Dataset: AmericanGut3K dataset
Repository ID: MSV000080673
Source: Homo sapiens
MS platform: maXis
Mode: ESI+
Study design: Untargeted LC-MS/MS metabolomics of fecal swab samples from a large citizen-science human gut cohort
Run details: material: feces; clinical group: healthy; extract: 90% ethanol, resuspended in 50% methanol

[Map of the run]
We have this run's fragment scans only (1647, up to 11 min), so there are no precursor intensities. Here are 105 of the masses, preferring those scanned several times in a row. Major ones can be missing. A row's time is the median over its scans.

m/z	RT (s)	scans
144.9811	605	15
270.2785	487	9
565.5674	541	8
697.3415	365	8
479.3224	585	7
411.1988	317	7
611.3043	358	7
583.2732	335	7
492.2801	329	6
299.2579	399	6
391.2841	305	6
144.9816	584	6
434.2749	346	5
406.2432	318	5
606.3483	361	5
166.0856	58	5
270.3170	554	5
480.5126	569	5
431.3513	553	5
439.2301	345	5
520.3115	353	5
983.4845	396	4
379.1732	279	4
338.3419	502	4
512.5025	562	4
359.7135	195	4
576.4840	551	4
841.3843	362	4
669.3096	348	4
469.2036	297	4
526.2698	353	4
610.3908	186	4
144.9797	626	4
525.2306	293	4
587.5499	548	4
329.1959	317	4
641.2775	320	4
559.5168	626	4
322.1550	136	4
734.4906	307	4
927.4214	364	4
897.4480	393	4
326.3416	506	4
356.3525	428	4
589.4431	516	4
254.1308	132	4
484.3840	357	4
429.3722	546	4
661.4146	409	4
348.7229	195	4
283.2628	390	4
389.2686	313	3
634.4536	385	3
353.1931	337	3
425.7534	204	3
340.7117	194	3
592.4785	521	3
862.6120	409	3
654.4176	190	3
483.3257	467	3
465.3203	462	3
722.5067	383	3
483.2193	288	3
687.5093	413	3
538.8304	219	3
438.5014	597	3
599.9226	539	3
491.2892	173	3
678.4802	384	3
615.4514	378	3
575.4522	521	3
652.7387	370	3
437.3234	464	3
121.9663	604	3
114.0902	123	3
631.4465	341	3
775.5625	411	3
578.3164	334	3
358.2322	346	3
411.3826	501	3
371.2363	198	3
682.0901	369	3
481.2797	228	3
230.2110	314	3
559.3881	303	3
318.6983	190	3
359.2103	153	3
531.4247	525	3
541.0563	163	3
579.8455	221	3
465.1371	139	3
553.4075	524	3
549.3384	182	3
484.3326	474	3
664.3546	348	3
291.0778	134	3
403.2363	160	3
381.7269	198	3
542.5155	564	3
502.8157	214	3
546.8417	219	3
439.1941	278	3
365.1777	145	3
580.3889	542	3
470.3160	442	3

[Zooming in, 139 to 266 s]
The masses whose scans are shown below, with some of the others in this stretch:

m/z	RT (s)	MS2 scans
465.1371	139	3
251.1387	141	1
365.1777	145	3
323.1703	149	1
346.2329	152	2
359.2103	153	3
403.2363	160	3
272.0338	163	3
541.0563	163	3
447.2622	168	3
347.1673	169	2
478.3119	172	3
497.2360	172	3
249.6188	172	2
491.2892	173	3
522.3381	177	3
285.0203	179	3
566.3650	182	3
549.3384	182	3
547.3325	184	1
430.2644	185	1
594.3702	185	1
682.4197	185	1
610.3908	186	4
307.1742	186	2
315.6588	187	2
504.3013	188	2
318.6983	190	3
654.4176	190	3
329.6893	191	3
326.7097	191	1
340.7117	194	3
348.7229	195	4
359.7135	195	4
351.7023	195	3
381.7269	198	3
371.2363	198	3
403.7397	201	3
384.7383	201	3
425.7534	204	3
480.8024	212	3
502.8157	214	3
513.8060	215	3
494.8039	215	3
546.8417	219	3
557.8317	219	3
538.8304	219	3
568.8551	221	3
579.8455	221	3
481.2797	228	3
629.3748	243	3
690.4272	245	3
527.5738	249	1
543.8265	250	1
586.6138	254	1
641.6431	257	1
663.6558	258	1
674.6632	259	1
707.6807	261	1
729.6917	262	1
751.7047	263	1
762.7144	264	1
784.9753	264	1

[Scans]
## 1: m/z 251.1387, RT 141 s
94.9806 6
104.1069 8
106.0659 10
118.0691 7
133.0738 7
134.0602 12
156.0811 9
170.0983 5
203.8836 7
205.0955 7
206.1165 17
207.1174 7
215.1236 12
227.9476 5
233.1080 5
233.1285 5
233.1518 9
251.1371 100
C13H19N2O3+; most likely C13H18N2O3 as [M+H]+. No structure assigned. (p = 0.82).
Peak assignments: 104.1069: C5H14NO+; 106.0659: C7H8N+; 134.0602: C8H8NO+; 156.0811: C11H10N+; 205.0955: C11H13N2O2+ (C2H6O lost); 206.1165: C12H16NO2+ (CH3NO lost); 233.1285: C13H17N2O2+ (H2O lost); 251.1371: precursor

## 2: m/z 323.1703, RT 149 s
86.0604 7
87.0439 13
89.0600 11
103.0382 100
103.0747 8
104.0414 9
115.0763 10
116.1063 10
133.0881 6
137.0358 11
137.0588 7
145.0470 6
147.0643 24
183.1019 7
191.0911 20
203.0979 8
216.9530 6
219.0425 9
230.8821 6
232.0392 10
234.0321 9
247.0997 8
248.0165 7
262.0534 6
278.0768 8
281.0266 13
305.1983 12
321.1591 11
Ion formula probably C14H27O8+. (p = 0.69).
Peak assignments: 87.0439: C4H7O2+; 89.0600: C4H9O2+; 103.0382: C4H7O3+; 103.0747: C5H11O2+; 137.0588: C8H9O2+; 147.0643: C6H11O4+; 191.0911: C8H15O5+

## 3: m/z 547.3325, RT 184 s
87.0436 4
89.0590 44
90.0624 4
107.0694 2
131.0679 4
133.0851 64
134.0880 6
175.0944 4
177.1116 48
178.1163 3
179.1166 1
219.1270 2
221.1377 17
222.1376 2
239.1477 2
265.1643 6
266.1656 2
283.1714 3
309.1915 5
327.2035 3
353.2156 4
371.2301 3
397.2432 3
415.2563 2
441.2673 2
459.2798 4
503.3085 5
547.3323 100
Likely dodecaethylene glycol, OCCOCCOCCOCCOCCOCCOCCOCCOCCOCCOCCOCCO (C24H50O13, [M+H]+). (p = 0.71). Class: Organooxygen compounds.
Peak assignments: 87.0436: C4H7O2+; 89.0590: C4H9O2+ from *CCOCCO; 265.1643: C12H25O6+ from *CCOCCOCCOCCOCCOCCO; 309.1915: C14H29O7+ from *CCOCCOCCOCCOCCOCCOCCO; 353.2156: C16H33O8+ from *CCOCCOCCOCCOCCOCCOCCOCCO; 397.2432: C18H37O9+ from *CCOCCOCCOCCOCCOCCOCCOCCOCCO; 459.2798: C20H43O11+ from *OCCOCCOCCOCCOCCOCCOCCOCCOCCOCCO; 547.3323: precursor
Possible structures for C24H50O13 [M+H]+ (probability): 0.71 dodecaethylene glycol, OCCOCCOCCOCCOCCOCCOCCOCCOCCOCCOCCOCCO; 0.29 not listed

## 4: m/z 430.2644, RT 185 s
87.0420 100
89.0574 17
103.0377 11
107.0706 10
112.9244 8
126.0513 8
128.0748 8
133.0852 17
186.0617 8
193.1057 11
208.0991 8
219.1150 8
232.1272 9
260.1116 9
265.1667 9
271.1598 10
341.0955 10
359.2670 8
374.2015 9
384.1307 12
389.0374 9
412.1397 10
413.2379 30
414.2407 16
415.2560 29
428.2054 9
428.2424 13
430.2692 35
Losses from the precursor: NH3 to 413.2379. By mass alone: 107.0706 C4H11O3+, 103.0377 C4H7O3+.

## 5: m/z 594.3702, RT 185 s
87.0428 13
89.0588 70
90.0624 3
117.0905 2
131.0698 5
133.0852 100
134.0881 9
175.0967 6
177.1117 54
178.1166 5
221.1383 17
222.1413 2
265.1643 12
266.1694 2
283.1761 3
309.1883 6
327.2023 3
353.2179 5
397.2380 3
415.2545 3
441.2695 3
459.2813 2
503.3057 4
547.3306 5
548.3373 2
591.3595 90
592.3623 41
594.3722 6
C25H56NO14+; most likely C25H52O14 as [M+NH4]+. No structure assigned. (p = 0.89). Class: Organooxygen compounds.
Peak assignments: 89.0588: C4H9O2+; 131.0698: C6H11O3+; 175.0967: C8H15O4+; 265.1643: C12H25O6+; 309.1883: C14H29O7+; 503.3057: C22H47O12+ (C3H9NO2 lost); 547.3306: C24H51O13+ (CH5NO lost); 594.3722: precursor
Possible structures for C25H52O14 [M+NH4]+ (probability): 0.08 OCCOCCOCCOCCOCCOCCOCCOCCOCCOCCOCCOCCOCO (in silico); 0.05 OCCOCCOCCOCCOCCOCCOCCOCCOCCOCCOCCOCC(O)CO (in silico); 0.87 not listed

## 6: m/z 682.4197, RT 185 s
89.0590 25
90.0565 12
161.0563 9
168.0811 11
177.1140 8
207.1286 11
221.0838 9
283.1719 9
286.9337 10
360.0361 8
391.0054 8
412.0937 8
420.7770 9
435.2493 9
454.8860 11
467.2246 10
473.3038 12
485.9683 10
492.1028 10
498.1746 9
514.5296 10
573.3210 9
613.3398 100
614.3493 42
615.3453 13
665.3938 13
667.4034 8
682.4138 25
Ion formula probably C29H64NO16+. This scan alone may not settle the call. Much of the strong signal is not assigned to this ion.

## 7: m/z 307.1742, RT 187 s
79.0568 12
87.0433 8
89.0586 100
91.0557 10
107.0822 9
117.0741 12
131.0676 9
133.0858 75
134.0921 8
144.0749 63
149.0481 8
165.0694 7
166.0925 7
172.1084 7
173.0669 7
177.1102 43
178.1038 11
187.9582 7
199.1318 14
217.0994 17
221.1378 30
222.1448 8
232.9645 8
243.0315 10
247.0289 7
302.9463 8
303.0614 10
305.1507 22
By mass alone: 89.0586 C4H9O2+, 87.0433 C4H7O2+. Possible markers: 89.0586 (polyethylene glycol unit).

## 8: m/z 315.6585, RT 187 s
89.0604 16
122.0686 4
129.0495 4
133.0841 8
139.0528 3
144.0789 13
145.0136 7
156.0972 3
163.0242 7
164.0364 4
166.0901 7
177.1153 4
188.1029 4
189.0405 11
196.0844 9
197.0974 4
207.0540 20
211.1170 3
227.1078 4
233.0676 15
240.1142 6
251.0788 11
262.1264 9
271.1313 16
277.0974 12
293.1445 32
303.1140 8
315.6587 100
By mass alone: 89.0604 C4H9O2+. Possible markers: 89.0604 (polyethylene glycol unit).

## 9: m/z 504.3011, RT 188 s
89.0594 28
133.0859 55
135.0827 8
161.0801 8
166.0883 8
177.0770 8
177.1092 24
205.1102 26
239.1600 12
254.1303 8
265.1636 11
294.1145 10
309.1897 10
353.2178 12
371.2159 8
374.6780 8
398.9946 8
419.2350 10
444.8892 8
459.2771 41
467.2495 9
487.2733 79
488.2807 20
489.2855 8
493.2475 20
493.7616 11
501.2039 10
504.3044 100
Losses from the precursor: NH3 to 487.2733, CH3NO to 459.2771. By mass alone: 89.0594 C4H9O2+. Possible markers: 89.0594 (polyethylene glycol unit).

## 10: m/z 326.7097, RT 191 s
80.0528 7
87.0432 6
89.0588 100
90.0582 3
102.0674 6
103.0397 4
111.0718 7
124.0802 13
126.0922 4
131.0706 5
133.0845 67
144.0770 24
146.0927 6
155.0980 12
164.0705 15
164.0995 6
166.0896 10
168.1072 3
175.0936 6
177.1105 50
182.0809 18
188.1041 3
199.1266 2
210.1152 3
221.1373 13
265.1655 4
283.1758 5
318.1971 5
By mass alone: 89.0588 C4H9O2+, 87.0432 C4H7O2+. Possible markers: 89.0588 (polyethylene glycol unit).

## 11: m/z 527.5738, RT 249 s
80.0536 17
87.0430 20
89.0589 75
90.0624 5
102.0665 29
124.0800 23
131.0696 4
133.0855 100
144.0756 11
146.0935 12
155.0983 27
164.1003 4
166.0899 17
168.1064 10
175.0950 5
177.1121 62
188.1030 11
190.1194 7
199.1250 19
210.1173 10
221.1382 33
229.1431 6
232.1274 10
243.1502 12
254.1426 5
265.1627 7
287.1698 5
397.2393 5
By mass alone: 144.0756 C5H10N3O2+, 89.0589 C4H9O2+, 87.0430 C4H7O2+. Possible markers: 89.0589 (polyethylene glycol unit).

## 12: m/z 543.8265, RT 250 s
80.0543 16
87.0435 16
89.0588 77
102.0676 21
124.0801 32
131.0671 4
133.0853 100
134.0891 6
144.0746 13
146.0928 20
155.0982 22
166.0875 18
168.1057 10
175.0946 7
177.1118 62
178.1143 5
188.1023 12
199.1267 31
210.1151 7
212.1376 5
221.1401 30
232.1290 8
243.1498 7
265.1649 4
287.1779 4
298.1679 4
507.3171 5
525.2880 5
By mass alone: 89.0588 C4H9O2+, 87.0435 C4H7O2+. Possible markers: 89.0588 (polyethylene glycol unit).

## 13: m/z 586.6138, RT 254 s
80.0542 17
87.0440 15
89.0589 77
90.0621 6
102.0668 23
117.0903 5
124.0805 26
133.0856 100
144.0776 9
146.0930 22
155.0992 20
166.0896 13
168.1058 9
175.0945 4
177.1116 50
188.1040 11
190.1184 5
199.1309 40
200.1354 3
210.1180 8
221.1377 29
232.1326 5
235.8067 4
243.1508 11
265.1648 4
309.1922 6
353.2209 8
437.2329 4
By mass alone: 89.0589 C4H9O2+, 87.0440 C4H7O2+. Possible markers: 89.0589 (polyethylene glycol unit).

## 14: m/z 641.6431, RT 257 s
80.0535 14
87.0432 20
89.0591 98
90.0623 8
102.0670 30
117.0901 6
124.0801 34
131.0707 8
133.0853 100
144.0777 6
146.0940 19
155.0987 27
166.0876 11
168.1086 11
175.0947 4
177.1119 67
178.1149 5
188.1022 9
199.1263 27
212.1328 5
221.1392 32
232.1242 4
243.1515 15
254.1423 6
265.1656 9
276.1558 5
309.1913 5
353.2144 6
By mass alone: 131.0707 C6H11O3+, 89.0591 C4H9O2+, 87.0432 C4H7O2+. Possible markers: 89.0591 (polyethylene glycol unit).

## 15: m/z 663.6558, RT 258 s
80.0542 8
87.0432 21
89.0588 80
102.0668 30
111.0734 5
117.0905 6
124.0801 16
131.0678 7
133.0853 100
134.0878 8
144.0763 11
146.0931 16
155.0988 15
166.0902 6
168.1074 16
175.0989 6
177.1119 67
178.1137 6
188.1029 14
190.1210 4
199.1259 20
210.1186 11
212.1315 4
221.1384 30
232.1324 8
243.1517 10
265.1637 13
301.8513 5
By mass alone: 89.0588 C4H9O2+, 87.0432 C4H7O2+. Possible markers: 89.0588 (polyethylene glycol unit).

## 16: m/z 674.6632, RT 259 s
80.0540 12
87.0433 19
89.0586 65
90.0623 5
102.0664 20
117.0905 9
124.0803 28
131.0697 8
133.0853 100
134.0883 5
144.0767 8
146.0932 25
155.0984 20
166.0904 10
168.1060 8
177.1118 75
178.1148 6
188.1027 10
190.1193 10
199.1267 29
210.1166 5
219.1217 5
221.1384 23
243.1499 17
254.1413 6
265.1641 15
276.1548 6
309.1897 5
By mass alone: 89.0586 C4H9O2+, 87.0433 C4H7O2+. Possible markers: 89.0586 (polyethylene glycol unit).

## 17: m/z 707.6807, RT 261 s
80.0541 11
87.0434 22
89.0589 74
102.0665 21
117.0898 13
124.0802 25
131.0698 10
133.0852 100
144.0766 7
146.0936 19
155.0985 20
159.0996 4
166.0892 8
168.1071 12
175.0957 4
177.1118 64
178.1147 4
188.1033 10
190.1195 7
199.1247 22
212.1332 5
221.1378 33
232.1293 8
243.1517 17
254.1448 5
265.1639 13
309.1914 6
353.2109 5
By mass alone: 89.0589 C4H9O2+, 87.0434 C4H7O2+. Possible markers: 89.0589 (polyethylene glycol unit).

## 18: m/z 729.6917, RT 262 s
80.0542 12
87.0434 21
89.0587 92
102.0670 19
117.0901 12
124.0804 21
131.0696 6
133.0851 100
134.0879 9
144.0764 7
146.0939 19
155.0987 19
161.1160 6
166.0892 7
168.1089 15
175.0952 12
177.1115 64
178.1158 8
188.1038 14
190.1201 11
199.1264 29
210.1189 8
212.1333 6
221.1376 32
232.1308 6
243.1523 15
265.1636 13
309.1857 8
By mass alone: 89.0587 C4H9O2+, 87.0434 C4H7O2+. Possible markers: 89.0587 (polyethylene glycol unit).

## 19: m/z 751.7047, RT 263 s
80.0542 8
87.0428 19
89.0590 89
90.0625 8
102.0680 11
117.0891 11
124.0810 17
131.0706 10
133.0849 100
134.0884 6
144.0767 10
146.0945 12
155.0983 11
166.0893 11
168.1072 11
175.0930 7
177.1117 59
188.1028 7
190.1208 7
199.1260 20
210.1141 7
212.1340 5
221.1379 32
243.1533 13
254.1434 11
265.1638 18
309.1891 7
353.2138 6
By mass alone: 131.0706 C6H11O3+, 89.0590 C4H9O2+. Possible markers: 89.0590 (polyethylene glycol unit).

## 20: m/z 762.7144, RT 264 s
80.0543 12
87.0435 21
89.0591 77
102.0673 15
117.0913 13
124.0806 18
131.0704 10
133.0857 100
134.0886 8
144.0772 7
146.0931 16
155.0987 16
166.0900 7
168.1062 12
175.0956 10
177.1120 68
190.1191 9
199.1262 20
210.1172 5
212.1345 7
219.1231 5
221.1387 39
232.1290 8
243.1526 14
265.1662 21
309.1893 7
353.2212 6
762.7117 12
By mass alone: 131.0704 C6H11O3+, 117.0913 C6H13O2+, 89.0591 C4H9O2+, 87.0435 C4H7O2+. Possible markers: 89.0591 (polyethylene glycol unit).

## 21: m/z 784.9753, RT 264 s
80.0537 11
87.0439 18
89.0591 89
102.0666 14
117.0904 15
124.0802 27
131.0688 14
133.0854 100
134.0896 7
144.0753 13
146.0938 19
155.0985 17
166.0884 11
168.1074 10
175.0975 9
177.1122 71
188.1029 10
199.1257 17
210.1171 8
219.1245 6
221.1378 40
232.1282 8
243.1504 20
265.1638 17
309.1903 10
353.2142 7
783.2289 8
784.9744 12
By mass alone: 89.0591 C4H9O2+, 87.0439 C4H7O2+. Possible markers: 89.0591 (polyethylene glycol unit).

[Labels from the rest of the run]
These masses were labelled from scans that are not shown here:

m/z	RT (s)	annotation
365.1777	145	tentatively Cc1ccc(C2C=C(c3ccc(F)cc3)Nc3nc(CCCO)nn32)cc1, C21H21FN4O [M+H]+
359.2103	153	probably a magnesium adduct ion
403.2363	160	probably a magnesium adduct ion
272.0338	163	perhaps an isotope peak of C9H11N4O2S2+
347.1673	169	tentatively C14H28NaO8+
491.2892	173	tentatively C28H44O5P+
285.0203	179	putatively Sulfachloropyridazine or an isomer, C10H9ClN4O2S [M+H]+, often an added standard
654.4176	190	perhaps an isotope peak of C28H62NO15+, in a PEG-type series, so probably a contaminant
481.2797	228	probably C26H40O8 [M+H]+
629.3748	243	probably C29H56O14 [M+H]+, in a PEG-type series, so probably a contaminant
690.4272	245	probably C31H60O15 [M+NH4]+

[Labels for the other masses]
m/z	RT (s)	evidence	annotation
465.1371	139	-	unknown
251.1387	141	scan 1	probably C13H18N2O3 [M+H]+
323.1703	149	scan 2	tentatively C14H27O8+
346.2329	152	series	likely an ethoxylated polymer, one of a series with steps of C2H4O
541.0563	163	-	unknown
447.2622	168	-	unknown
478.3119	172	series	likely an ethoxylated polymer, one of a series with steps of C2H4O
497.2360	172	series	likely an ethoxylated polymer, one of a series with steps of C2H4O
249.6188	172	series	likely an ethoxylated polymer, one of a series with steps of C2H4O
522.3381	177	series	likely an ethoxylated polymer, one of a series with steps of C2H4O
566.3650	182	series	likely an ethoxylated polymer, one of a series with steps of C2H4O
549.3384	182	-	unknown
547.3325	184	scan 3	likely dodecaethylene glycol, C24H50O13 [M+H]+, usually a lab contaminant
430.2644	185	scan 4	unknown
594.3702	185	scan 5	probably C25H52O14 [M+NH4]+
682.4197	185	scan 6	tentatively C29H64NO16+ (the spectrum may be mixed)
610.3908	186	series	likely an ethoxylated polymer, one of a series with steps of C2H4O
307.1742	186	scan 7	unknown
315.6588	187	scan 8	unknown
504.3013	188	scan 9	unknown
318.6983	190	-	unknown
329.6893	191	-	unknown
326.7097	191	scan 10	unknown
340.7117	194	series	likely an ethoxylated polymer, one of a series with steps of C2H4O
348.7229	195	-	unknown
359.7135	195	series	likely an ethoxylated polymer, one of a series with steps of C2H4O
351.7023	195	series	likely an ethoxylated polymer, one of a series with steps of C2H4O
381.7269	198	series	likely an ethoxylated polymer, one of a series with steps of C2H4O
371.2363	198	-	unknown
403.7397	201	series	likely an ethoxylated polymer, one of a series with steps of C2H4O
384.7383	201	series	likely an ethoxylated polymer, one of a series with steps of C2H4O
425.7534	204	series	likely an ethoxylated polymer, one of a series with steps of C2H4O
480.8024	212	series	likely an ethoxylated polymer, one of a series with steps of C2H4O
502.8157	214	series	likely an ethoxylated polymer, one of a series with steps of C2H4O
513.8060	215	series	likely an ethoxylated polymer, one of a series with steps of C2H4O
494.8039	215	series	likely an ethoxylated polymer, one of a series with steps of C2H4O
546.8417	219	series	likely an ethoxylated polymer, one of a series with steps of C2H4O
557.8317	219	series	likely an ethoxylated polymer, one of a series with steps of C2H4O
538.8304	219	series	likely an ethoxylated polymer, one of a series with steps of C2H4O
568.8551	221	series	likely an ethoxylated polymer, one of a series with steps of C2H4O
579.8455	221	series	likely an ethoxylated polymer, one of a series with steps of C2H4O
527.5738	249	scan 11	unknown
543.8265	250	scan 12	unknown
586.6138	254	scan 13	unknown
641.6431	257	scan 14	unknown
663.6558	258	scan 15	unknown
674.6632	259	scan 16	unknown
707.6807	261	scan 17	unknown
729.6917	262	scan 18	unknown
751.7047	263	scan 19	unknown
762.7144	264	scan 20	unknown
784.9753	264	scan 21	unknown